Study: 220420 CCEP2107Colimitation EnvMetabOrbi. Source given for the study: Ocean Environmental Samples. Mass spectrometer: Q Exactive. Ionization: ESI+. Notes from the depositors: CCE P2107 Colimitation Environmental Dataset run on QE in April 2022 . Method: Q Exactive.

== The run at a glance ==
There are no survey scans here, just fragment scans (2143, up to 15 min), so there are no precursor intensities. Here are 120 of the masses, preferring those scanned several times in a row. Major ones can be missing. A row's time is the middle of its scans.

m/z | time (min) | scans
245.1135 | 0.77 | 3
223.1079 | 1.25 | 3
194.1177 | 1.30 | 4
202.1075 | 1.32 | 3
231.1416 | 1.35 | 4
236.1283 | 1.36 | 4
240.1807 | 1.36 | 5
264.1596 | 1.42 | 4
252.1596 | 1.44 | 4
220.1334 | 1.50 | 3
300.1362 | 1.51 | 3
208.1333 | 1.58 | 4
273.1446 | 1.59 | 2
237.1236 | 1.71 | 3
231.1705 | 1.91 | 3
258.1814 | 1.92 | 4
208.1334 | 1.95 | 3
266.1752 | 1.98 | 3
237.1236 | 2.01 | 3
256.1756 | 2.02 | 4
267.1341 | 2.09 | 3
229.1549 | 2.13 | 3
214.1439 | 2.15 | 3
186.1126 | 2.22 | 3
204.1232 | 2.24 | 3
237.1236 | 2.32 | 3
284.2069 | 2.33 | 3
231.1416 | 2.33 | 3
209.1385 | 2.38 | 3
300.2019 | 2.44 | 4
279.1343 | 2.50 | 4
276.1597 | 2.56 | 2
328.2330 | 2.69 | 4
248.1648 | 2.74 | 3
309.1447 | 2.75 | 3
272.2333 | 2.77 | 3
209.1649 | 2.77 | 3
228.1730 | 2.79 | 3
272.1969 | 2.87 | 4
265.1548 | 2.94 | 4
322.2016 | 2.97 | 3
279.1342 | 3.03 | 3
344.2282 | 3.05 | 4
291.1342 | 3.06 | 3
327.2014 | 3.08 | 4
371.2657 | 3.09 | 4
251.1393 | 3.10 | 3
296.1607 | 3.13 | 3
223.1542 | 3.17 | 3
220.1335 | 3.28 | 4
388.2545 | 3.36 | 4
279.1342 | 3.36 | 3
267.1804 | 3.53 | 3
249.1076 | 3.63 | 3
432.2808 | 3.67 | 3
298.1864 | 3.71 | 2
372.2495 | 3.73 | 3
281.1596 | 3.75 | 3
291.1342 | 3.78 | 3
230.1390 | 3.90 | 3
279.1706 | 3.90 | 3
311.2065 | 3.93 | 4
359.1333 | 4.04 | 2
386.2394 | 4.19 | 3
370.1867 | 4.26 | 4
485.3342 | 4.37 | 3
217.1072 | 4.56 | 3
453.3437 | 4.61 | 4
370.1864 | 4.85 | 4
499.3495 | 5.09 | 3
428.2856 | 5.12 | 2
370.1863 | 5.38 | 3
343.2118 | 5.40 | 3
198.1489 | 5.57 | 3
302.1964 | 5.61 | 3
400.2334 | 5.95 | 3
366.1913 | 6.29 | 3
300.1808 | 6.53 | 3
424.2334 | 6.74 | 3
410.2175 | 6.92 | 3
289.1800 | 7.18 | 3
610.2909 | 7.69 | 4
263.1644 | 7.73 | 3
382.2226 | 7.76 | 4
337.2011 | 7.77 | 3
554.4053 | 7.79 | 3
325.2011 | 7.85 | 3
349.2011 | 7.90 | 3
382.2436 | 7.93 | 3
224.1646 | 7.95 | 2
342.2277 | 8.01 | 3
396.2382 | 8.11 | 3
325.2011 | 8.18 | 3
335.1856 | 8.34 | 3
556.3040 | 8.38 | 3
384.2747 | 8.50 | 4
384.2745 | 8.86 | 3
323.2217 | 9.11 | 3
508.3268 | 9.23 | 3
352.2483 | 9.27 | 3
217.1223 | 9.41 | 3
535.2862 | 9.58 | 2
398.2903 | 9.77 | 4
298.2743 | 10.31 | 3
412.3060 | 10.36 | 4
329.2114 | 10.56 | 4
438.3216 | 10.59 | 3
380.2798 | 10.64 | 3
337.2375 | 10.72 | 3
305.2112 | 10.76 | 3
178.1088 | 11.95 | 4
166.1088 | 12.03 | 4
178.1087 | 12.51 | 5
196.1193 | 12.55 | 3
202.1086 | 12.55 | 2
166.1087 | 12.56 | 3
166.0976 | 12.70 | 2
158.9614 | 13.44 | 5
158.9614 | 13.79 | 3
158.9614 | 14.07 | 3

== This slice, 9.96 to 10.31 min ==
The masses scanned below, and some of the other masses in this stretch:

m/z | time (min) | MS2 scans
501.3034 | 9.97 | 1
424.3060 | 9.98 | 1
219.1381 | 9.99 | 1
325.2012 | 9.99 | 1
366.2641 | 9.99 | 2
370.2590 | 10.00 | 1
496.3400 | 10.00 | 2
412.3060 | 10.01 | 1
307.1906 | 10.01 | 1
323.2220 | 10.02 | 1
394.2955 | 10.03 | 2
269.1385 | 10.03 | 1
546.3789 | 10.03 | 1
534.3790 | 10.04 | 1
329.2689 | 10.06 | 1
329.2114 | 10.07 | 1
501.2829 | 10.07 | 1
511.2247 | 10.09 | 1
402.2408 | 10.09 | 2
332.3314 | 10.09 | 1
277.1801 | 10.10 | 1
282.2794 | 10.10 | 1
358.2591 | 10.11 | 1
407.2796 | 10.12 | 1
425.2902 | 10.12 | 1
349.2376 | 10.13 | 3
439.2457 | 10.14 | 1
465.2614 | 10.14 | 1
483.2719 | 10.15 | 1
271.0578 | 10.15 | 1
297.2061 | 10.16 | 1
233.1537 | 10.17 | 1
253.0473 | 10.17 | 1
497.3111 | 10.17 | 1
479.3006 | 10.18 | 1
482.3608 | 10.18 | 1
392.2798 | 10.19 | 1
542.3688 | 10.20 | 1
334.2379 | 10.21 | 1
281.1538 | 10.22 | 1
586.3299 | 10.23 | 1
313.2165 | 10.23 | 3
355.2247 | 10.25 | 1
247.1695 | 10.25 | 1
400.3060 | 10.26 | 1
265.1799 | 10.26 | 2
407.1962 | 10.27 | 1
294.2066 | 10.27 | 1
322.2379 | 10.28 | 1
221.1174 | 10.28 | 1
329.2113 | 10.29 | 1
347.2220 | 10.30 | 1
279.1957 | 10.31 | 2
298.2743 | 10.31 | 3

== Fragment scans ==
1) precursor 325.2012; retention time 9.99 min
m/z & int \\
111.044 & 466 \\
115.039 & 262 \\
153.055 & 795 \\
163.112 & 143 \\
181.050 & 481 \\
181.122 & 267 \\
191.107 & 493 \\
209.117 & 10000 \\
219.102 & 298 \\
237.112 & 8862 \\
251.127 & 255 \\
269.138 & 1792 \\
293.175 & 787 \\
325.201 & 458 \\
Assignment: Best ion formula, uncertain: C18H29O5+. (p = 0.84).
Assigned peaks:
  111.044 = C6H7O2+
  153.055 = C8H9O3+
  181.050 = C9H9O4+
  191.107 = C12H15O2+
  209.117 = C12H17O3+
  237.112 = C13H17O4+ (C5H12O lost)
  269.138 = C14H21O5+ (C4H8 lost)
  293.175 = C17H25O4+ (CH4O lost)
  325.201 = precursor

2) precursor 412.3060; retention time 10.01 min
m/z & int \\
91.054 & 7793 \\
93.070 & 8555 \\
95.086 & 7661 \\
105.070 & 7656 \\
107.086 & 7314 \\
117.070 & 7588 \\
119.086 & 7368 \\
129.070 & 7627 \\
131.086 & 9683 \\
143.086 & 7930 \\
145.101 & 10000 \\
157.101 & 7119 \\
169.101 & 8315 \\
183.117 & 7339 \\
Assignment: Composition C23H42NO5+; not identified further. (p = 0.97).
Assigned peaks:
  91.054 = C7H7+
  93.070 = C7H9+
  95.086 = C7H11+
  105.070 = C8H9+
  107.086 = C8H11+
  117.070 = C9H9+
  119.086 = C9H11+
  129.070 = C10H9+
  131.086 = C10H11+
  143.086 = C11H11+
  157.101 = C12H13+
  169.101 = C13H13+
  183.117 = C14H15+

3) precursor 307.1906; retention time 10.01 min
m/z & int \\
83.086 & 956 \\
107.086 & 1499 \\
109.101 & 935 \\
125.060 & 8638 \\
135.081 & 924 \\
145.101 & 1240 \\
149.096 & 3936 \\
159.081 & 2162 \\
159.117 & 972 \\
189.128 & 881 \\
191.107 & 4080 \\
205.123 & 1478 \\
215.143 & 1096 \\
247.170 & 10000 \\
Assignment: Composition C18H27O4+; not identified further. (p = 0.99).
Assigned peaks:
  83.086 = C6H11+
  107.086 = C8H11+
  109.101 = C8H13+
  125.060 = C7H9O2+
  135.081 = C9H11O+
  149.096 = C10H13O+
  159.081 = C11H11O+
  159.117 = C12H15+
  189.128 = C13H17O+
  191.107 = C12H15O2+
  205.123 = C13H17O2+
  215.143 = C15H19O+ (C3H8O3 lost)
  247.170 = C16H23O2+ (C2H4O2 lost)

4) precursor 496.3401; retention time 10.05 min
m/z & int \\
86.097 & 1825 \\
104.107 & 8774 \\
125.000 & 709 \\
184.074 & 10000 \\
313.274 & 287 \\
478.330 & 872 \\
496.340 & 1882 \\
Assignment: LPC 16:0, C24H50NO7P, [M+H]+; lysophosphatidylcholine by its class-specific fragments.
Assigned peaks:
  86.097 = C5H12N+
  104.107 = C5H14NO+
  125.000 = C2H6O4P+
  184.074 = C5H15NO4P+
  478.330 = C24H49NO6P+ (H2O lost)
  496.340 = precursor

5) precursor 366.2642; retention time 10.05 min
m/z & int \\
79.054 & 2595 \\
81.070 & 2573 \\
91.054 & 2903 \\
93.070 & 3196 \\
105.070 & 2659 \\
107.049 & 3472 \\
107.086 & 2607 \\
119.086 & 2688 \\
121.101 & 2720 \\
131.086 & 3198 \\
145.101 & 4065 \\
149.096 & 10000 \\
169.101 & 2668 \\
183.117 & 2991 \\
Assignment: Likely formula C21H32O4 ([M+NH4]+, ion C21H36NO4+). (p = 0.99).
Assigned peaks:
  79.054 = C6H7+
  81.070 = C6H9+
  91.054 = C7H7+
  93.070 = C7H9+
  105.070 = C8H9+
  107.049 = C7H7O+
  107.086 = C8H11+
  119.086 = C9H11+
  131.086 = C10H11+
  149.096 = C10H13O+
  169.101 = C13H13+
  183.117 = C14H15+

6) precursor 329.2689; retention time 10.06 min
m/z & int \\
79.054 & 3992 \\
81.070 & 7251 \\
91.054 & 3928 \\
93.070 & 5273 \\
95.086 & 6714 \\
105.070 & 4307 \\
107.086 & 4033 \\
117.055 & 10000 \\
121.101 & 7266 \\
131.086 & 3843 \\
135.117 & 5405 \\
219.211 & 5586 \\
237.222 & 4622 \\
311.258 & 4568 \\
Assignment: Composition C19H37O4+; not identified further. (p = 1.00).
Assigned peaks:
  79.054 = C6H7+
  81.070 = C6H9+
  91.054 = C7H7+
  93.070 = C7H9+
  95.086 = C7H11+
  105.070 = C8H9+
  107.086 = C8H11+
  117.055 = C5H9O3+
  131.086 = C10H11+
  135.117 = C10H15+
  219.211 = C16H27+
  237.222 = C16H29O+ (C3H8O3 lost)
  311.258 = C19H35O3+ (H2O lost)

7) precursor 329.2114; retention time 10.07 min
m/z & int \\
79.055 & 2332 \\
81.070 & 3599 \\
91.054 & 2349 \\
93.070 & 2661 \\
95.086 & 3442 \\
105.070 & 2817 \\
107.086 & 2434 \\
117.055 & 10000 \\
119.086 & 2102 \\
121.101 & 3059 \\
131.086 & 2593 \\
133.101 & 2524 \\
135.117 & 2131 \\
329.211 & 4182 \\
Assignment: Composition C21H29O3+; not identified further. (p = 1.00).
Assigned peaks:
  79.055 = C6H7+
  81.070 = C6H9+
  91.054 = C7H7+
  93.070 = C7H9+
  95.086 = C7H11+
  105.070 = C8H9+
  107.086 = C8H11+
  117.055 = C5H9O3+
  119.086 = C9H11+
  131.086 = C10H11+
  135.117 = C10H15+
  329.211 = precursor

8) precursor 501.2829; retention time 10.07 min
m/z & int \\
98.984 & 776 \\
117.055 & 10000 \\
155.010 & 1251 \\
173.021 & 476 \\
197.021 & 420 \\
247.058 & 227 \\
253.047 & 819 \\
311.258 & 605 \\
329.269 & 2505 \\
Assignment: Tentatively the lipid LPG 16:0;O (C22H45O10P, [M+H]+). (p = 0.63).
Assigned peaks:
  98.984 = H4O4P+
  117.055 = C5H9O3+
  155.010 = C3H8O5P+
  173.021 = C3H10O6P+
  197.021 = C5H10O6P+
  253.047 = C8H14O7P+
  311.258 = C19H35O3+
  329.269 = C19H37O4+

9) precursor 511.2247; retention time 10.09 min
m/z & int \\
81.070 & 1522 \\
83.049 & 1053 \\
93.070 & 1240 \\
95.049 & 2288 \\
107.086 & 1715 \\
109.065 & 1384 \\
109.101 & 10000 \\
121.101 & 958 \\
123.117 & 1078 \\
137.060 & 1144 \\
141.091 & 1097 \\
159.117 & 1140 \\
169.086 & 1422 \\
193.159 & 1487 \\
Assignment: Best ion formula, uncertain: C29H36O6P+. A better scan would help confirm this. (p = 0.76).
Assigned peaks:
  81.070 = C6H9+
  83.049 = C5H7O+
  93.070 = C7H9+
  95.049 = C6H7O+
  107.086 = C8H11+
  109.065 = C7H9O+
  109.101 = C8H13+
  123.117 = C9H15+
  137.060 = C8H9O2+
  141.091 = C8H13O2+
  159.117 = C12H15+
  169.086 = C9H13O3+
  193.159 = C13H21O+

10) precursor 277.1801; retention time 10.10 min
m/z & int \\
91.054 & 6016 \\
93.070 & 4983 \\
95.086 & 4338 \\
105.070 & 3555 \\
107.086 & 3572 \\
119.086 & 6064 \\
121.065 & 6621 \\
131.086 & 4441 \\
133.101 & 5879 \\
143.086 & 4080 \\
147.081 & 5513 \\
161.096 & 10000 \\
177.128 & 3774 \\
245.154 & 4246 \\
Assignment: Level 3: related to the [M+H]+ ion of 4-Androsten-11beta-ol-3,17-dione, CC12CC(O)C3C(CCC4=CC(=O)CCC43C)C1CCC2=O, with -C2H2 (-26.0157 Da). 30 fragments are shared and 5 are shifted. Ion C17H25O3+, neutral C17H24O3. Treat the relationship as a lead only.
Assigned peaks:
  91.054 = C7H7+
  93.070 = C7H9+
  95.086 = C7H11+
  105.070 = C8H9+
  107.086 = C8H11+
  119.086 = C9H11+
  121.065 = C8H9O+
  131.086 = C10H11+
  143.086 = C11H11+
  147.081 = C10H11O+
  161.096 = C11H13O+

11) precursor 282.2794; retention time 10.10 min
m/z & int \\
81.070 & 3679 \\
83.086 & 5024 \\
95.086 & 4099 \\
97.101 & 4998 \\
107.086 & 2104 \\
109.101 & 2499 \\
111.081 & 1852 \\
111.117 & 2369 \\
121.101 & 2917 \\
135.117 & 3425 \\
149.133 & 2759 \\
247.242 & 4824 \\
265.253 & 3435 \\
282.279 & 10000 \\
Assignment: Tentatively the lipid FA 18:1 amide (C18H35NO, [M+H]+). (p = 0.52).
Assigned peaks:
  81.070 = C6H9+
  83.086 = C6H11+
  95.086 = C7H11+
  97.101 = C7H13+
  107.086 = C8H11+
  109.101 = C8H13+
  111.081 = C7H11O+
  111.117 = C8H15+
  135.117 = C10H15+
  149.133 = C11H17+
  247.242 = C18H31+ (H2O + NH3 lost)
  265.253 = C18H33O+ (NH3 lost)
  282.279 = precursor

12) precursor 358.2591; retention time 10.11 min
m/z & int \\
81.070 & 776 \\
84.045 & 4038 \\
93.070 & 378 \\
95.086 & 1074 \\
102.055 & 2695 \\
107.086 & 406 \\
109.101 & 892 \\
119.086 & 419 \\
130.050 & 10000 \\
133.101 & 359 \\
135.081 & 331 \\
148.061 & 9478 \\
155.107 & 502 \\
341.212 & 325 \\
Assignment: Likely 2-(tetradecanoylamino)pentanedioic acid, CCCCCCCCCCCCCC(=O)NC(CCC(=O)O)C(=O)O or a close isomer (C19H35NO5, [M+H]+). (p = 0.83).
Assigned peaks:
  81.070 = C6H9+
  84.045 = C4H6NO+
  95.086 = C7H11+
  102.055 = C4H8NO2+
  107.086 = C8H11+
  109.101 = C8H13+
  119.086 = C9H11+
  130.050 = C5H8NO3+
  148.061 = C5H10NO4+
  155.107 = C9H15O2+

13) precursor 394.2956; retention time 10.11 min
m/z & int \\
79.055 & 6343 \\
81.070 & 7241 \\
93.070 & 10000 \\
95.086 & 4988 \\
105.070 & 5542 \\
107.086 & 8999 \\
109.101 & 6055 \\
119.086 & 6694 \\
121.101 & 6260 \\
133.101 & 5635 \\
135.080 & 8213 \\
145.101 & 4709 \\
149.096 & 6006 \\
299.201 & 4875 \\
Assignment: Likely formula C23H36O4 ([M+NH4]+, ion C23H40NO4+). (p = 0.84).
Assigned peaks:
  79.055 = C6H7+
  81.070 = C6H9+
  93.070 = C7H9+
  95.086 = C7H11+
  105.070 = C8H9+
  107.086 = C8H11+
  109.101 = C8H13+
  119.086 = C9H11+
  135.080 = C9H11O+
  149.096 = C10H13O+
  299.201 = C20H27O2+

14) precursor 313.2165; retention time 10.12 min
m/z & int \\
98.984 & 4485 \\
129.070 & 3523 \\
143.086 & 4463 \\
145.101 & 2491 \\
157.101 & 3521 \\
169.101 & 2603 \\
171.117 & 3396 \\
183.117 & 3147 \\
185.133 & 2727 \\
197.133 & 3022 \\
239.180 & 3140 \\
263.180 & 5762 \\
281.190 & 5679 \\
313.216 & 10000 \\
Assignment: Composition C21H29O2+; not identified further. (p = 1.00).
Assigned peaks:
  129.070 = C10H9+
  143.086 = C11H11+
  157.101 = C12H13+
  169.101 = C13H13+
  171.117 = C13H15+
  183.117 = C14H15+
  185.133 = C14H17+
  197.133 = C15H17+
  239.180 = C18H23+ (C3H6O2 lost)
  263.180 = C20H23+
  281.190 = C20H25O+ (CH4O lost)
  313.216 = precursor

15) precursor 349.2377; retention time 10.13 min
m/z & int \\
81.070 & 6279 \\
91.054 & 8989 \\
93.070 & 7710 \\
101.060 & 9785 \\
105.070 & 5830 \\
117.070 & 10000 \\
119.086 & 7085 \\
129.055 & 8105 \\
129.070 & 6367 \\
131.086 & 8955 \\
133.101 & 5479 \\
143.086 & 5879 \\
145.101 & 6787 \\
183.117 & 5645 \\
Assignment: Composition C21H33O4+; not identified further. (p = 1.00).
Assigned peaks:
  81.070 = C6H9+
  91.054 = C7H7+
  93.070 = C7H9+
  101.060 = C5H9O2+
  105.070 = C8H9+
  117.070 = C9H9+
  119.086 = C9H11+
  129.055 = C6H9O3+
  129.070 = C10H9+
  131.086 = C10H11+
  143.086 = C11H11+
  183.117 = C14H15+

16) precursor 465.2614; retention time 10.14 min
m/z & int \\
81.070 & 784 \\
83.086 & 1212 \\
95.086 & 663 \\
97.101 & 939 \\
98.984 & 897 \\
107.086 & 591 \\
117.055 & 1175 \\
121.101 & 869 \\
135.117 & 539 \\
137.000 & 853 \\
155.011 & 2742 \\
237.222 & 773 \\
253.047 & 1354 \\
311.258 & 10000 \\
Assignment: Best ion formula, uncertain: C22H42O8P+. (p = 0.81).
Assigned peaks:
  81.070 = C6H9+
  83.086 = C6H11+
  95.086 = C7H11+
  97.101 = C7H13+
  98.984 = H4O4P+
  107.086 = C8H11+
  117.055 = C5H9O3+
  135.117 = C10H15+
  137.000 = C3H6O4P+
  155.011 = C3H8O5P+
  237.222 = C16H29O+
  253.047 = C8H14O7P+
  311.258 = C19H35O3+

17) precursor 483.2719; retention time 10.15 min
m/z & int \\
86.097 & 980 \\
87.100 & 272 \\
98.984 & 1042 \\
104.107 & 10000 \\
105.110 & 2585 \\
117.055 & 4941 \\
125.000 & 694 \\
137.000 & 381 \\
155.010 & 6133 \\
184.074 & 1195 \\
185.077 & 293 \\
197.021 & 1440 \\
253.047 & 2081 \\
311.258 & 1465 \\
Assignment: Composition C22H44O9P+; not identified further. (p = 0.98). Likely class: Glycerophospholipids.
Assigned peaks:
  98.984 = H4O4P+
  117.055 = C5H9O3+
  125.000 = C2H6O4P+
  155.010 = C3H8O5P+
  197.021 = C5H10O6P+
  253.047 = C8H14O7P+
  311.258 = C19H35O3+

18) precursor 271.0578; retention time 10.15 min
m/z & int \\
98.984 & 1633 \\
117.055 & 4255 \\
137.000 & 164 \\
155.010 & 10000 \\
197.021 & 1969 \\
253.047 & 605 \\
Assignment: Candidate ion formulas, none certain: C8H16O8P+, score 0.67; C13H12NaO5+, score 0.29. The first would be C8H15O8P as [M+H]+. If C8H16O8P+: peaks explained: 253.047 C8H14O7P+, 197.021 C5H10O6P+, 155.010 C3H8O5P+, 117.055 C5H9O3+, 98.984 H4O4P+.

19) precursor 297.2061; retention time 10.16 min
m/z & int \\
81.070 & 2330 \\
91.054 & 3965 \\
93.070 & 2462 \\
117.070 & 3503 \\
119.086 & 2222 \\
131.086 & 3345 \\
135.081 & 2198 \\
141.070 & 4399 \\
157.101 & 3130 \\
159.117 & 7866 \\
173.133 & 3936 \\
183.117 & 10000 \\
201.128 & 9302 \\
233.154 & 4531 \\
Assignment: Likely formula C17H28O4 ([M+H]+, ion C17H29O4+). (p = 0.74).
Assigned peaks:
  81.070 = C6H9+
  91.054 = C7H7+
  93.070 = C7H9+
  117.070 = C9H9+
  119.086 = C9H11+
  131.086 = C10H11+
  135.081 = C9H11O+
  141.070 = C11H9+
  157.101 = C12H13+
  159.117 = C12H15+
  183.117 = C14H15+
  201.128 = C14H17O+
  233.154 = C15H21O2+
Possible structures for C17H28O4 [M+H]+ (probability):
  0.15 COC(=O)CCCC=CCC=CCC=CCC(OC)OC (in silico)
  0.85 none of these

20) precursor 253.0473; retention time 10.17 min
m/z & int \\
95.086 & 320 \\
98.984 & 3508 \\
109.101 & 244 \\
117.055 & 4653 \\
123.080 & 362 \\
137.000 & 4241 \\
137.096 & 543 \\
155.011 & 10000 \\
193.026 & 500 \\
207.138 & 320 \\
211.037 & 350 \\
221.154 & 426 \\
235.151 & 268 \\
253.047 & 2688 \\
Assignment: Candidate ion formulas, none certain: C8H14O7P+, score 0.50; C13H10NaO4+, score 0.11. By mass alone: 117.055 C5H9O3+.

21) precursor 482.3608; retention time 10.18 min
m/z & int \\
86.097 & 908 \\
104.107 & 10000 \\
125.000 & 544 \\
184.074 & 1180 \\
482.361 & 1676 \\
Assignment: Probably LPC O-16:0, C24H52NO6P, as [M+H]+. (p = 0.84).
Assigned peaks:
  86.097 = C5H12N+
  104.107 = C5H14NO+
  125.000 = C2H6O4P+
  184.074 = C5H15NO4P+
  482.361 = precursor

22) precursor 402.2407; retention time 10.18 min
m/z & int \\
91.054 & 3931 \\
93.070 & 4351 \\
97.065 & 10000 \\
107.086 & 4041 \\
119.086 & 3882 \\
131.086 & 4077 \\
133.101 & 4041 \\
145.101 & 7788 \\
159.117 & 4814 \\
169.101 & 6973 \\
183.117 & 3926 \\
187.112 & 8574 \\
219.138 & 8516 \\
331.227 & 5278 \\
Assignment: Best ion formula, uncertain: C21H37ClNO4+. (p = 0.66).
Assigned peaks:
  91.054 = C7H7+
  93.070 = C7H9+
  97.065 = C6H9O+
  107.086 = C8H11+
  119.086 = C9H11+
  131.086 = C10H11+
  159.117 = C12H15+
  169.101 = C13H13+
  183.117 = C14H15+
  187.112 = C13H15O+
  219.138 = C14H19O2+

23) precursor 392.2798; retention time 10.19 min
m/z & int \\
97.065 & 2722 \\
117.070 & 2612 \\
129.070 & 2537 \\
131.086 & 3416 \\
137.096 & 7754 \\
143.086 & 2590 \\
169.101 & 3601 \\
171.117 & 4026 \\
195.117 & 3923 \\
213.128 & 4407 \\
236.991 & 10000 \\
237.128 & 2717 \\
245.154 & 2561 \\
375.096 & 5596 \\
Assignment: Likely formula C23H34O4 ([M+NH4]+, ion C23H38NO4+). (p = 0.85).
Assigned peaks:
  97.065 = C6H9O+
  117.070 = C9H9+
  129.070 = C10H9+
  131.086 = C10H11+
  137.096 = C9H13O+
  143.086 = C11H11+
  169.101 = C13H13+
  171.117 = C13H15+
  195.117 = C15H15+
  213.128 = C15H17O+
  245.154 = C16H21O2+

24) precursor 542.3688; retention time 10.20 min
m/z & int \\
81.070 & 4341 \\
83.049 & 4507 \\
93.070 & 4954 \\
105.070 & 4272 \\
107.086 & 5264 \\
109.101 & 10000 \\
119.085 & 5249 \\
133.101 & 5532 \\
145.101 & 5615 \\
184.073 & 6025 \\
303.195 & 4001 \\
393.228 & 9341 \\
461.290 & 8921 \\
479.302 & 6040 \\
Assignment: Candidate ion formulas, none certain: C29H52NO8+, score 0.77. If C29H52NO8+: fragment formulas: 479.302 C27H43O7+, 461.290 C27H41O6+, 119.085 C9H11+, 109.101 C8H13+, 107.086 C8H11+, 105.070 C8H9+, 93.070 C7H9+, 83.049 C5H7O+, 81.070 C6H9+.

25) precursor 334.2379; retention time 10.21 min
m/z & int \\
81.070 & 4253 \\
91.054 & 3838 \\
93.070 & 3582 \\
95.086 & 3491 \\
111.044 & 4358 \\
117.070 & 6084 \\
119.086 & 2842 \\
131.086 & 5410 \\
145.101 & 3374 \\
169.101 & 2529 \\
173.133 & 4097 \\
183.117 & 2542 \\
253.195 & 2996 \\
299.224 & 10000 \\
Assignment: Likely formula C20H28O3 ([M+NH4]+, ion C20H32NO3+). (p = 0.83).
Assigned peaks:
  81.070 = C6H9+
  91.054 = C7H7+
  93.070 = C7H9+
  95.086 = C7H11+
  111.044 = C6H7O2+
  117.070 = C9H9+
  119.086 = C9H11+
  131.086 = C10H11+
  169.101 = C13H13+
  173.133 = C13H17+
  183.117 = C14H15+
  253.195 = C19H25+

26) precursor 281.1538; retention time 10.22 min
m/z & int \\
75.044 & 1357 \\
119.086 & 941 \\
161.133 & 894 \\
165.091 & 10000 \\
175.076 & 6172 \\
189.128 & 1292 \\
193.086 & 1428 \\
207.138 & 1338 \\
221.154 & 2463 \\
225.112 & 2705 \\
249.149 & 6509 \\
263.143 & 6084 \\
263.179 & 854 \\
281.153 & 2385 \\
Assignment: Likely formula C19H20O2 ([M+H]+, ion C19H21O2+). (p = 0.87).
Assigned peaks:
  75.044 = C3H7O2+
  119.086 = C9H11+
  161.133 = C12H17+
  165.091 = C10H13O2+
  175.076 = C11H11O2+
  189.128 = C13H17O+ (C6H4O lost)
  263.143 = C19H19O+ (H2O lost)
  281.153 = precursor

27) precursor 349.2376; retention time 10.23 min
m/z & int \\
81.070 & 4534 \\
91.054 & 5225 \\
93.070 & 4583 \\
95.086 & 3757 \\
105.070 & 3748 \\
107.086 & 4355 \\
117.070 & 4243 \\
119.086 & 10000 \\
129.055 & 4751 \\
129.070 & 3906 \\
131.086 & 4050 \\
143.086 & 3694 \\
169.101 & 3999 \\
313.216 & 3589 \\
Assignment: Composition C21H33O4+; not identified further. (p = 1.00).
Assigned peaks:
  81.070 = C6H9+
  91.054 = C7H7+
  93.070 = C7H9+
  95.086 = C7H11+
  105.070 = C8H9+
  107.086 = C8H11+
  117.070 = C9H9+
  119.086 = C9H11+
  129.055 = C6H9O3+
  129.070 = C10H9+
  131.086 = C10H11+
  143.086 = C11H11+
  169.101 = C13H13+
  313.216 = C21H29O2+ (2 H2O lost)

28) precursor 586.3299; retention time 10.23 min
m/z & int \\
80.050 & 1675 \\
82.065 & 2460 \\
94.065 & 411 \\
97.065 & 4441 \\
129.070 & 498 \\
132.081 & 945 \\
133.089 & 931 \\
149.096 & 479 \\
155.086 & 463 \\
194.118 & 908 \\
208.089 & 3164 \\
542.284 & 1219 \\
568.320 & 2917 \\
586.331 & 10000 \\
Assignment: Candidate ion formulas, none certain: C33H49NO6P+, score 0.83. If C33H49NO6P+: assigned ions: 568.320 C33H47NO5P+, 194.118 C11H16NO2+, 155.086 C12H11+, 149.096 C10H13O+, 132.081 C9H10N+, 129.070 C10H9+, 97.065 C6H9O+, 94.065 C6H8N+, 82.065 C5H8N+, 80.050 C5H6N+. Losses from the precursor: H2O to 568.320.

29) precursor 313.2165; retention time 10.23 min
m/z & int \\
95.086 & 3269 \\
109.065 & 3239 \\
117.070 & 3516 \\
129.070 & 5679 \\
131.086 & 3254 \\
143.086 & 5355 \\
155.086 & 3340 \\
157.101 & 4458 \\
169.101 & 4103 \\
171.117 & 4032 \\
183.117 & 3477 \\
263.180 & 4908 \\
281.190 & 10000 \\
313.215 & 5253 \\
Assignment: Composition C21H29O2+; not identified further. (p = 1.00).
Assigned peaks:
  95.086 = C7H11+
  109.065 = C7H9O+
  117.070 = C9H9+
  129.070 = C10H9+
  131.086 = C10H11+
  143.086 = C11H11+
  155.086 = C12H11+
  157.101 = C12H13+
  169.101 = C13H13+
  171.117 = C13H15+
  183.117 = C14H15+
  263.180 = C20H23+
  281.190 = C20H25O+ (CH4O lost)
  313.215 = precursor

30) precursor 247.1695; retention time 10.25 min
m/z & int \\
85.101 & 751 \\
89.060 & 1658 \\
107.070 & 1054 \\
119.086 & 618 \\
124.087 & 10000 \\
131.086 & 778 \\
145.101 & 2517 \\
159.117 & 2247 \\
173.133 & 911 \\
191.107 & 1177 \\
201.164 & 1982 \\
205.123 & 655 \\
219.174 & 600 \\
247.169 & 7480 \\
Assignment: Composition C16H23O2+; not identified further.

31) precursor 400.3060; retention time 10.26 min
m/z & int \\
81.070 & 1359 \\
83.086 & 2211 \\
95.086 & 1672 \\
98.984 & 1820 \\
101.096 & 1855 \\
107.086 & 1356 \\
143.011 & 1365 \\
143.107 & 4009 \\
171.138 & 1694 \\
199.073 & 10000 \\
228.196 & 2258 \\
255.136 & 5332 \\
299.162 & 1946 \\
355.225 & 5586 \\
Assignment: Best ion formula, uncertain: C22H42NO5+. Much of the strong signal is not assigned to this ion.

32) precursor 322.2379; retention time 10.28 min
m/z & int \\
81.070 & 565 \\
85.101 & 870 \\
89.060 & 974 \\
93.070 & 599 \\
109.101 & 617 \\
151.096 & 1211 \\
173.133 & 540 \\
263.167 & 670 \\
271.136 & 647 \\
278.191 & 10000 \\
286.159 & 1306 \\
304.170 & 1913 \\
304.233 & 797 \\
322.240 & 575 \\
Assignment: Likely formula C19H28O3 ([M+NH4]+, ion C19H32NO3+). Much of the strong signal is not assigned to this ion.

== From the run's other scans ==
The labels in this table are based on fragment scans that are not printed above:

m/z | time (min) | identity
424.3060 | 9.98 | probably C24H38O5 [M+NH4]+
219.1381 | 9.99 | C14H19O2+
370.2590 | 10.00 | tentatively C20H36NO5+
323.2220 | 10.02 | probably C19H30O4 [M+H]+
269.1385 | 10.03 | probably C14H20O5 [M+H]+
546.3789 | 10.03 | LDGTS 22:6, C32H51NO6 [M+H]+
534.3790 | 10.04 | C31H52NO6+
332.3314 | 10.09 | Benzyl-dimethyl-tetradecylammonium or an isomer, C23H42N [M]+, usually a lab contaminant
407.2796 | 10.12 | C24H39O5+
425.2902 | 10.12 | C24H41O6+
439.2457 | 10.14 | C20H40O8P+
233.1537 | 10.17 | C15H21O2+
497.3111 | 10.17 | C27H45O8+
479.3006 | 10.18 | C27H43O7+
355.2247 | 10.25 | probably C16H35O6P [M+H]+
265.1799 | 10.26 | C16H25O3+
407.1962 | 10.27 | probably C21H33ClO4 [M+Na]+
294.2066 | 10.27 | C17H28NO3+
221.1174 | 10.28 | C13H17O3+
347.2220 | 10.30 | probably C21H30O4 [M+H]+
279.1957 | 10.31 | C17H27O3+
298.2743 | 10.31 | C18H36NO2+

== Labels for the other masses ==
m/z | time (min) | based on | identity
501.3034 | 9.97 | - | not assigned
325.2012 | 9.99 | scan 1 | tentatively C18H29O5+
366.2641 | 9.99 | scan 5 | probably C21H32O4 [M+NH4]+
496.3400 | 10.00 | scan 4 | LPC 16:0, C24H50NO7P [M+H]+
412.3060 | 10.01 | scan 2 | C23H42NO5+
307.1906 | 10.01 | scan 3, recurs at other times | C18H27O4+ (perhaps background, or a peak's tail)
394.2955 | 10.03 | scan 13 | probably C23H36O4 [M+NH4]+
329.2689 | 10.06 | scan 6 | C19H37O4+
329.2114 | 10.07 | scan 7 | C21H29O3+
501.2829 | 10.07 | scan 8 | tentatively LPG 16:0;O, C22H45O10P [M+H]+
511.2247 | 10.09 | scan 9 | tentatively C29H36O6P+
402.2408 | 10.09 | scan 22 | tentatively C21H37ClNO4+
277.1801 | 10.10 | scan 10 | probably C17H24O3 [M+H]+
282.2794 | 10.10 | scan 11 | tentatively FA 18:1 amide, C18H35NO [M+H]+, usually a lab contaminant
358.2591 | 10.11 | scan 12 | likely 2-(tetradecanoylamino)pentanedioic acid or an isomer, C19H35NO5 [M+H]+
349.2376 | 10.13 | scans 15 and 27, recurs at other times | C21H33O4+ (perhaps background, or a peak's tail)
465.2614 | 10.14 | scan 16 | tentatively C22H42O8P+
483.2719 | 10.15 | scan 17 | C22H44O9P+
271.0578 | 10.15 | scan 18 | not assigned
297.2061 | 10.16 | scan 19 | probably C17H28O4 [M+H]+
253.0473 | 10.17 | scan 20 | not assigned
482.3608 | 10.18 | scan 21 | likely LPC O-16:0, C24H52NO6P [M+H]+
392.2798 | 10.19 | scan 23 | probably C23H34O4 [M+NH4]+
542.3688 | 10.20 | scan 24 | not assigned
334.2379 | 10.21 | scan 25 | probably C20H28O3 [M+NH4]+
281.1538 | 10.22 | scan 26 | probably C19H20O2 [M+H]+
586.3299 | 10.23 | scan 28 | not assigned
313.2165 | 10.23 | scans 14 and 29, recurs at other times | C21H29O2+ (perhaps background, or a peak's tail)
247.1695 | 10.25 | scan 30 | probably C16H23O2+
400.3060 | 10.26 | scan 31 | tentatively C22H42NO5+ (the spectrum may be mixed)
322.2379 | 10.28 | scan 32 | probably C19H28O3 [M+NH4]+ (the spectrum may be mixed)
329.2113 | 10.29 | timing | probably [M+H-H2O]+ of the molecule that gives 347.2220 (C21H30O4)

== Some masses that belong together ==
- At 10.30 min, 2 masses probably come from one molecule, C21H30O4: 347.2220 [M+H]+ and 329.2113 [M+H-H2O]+.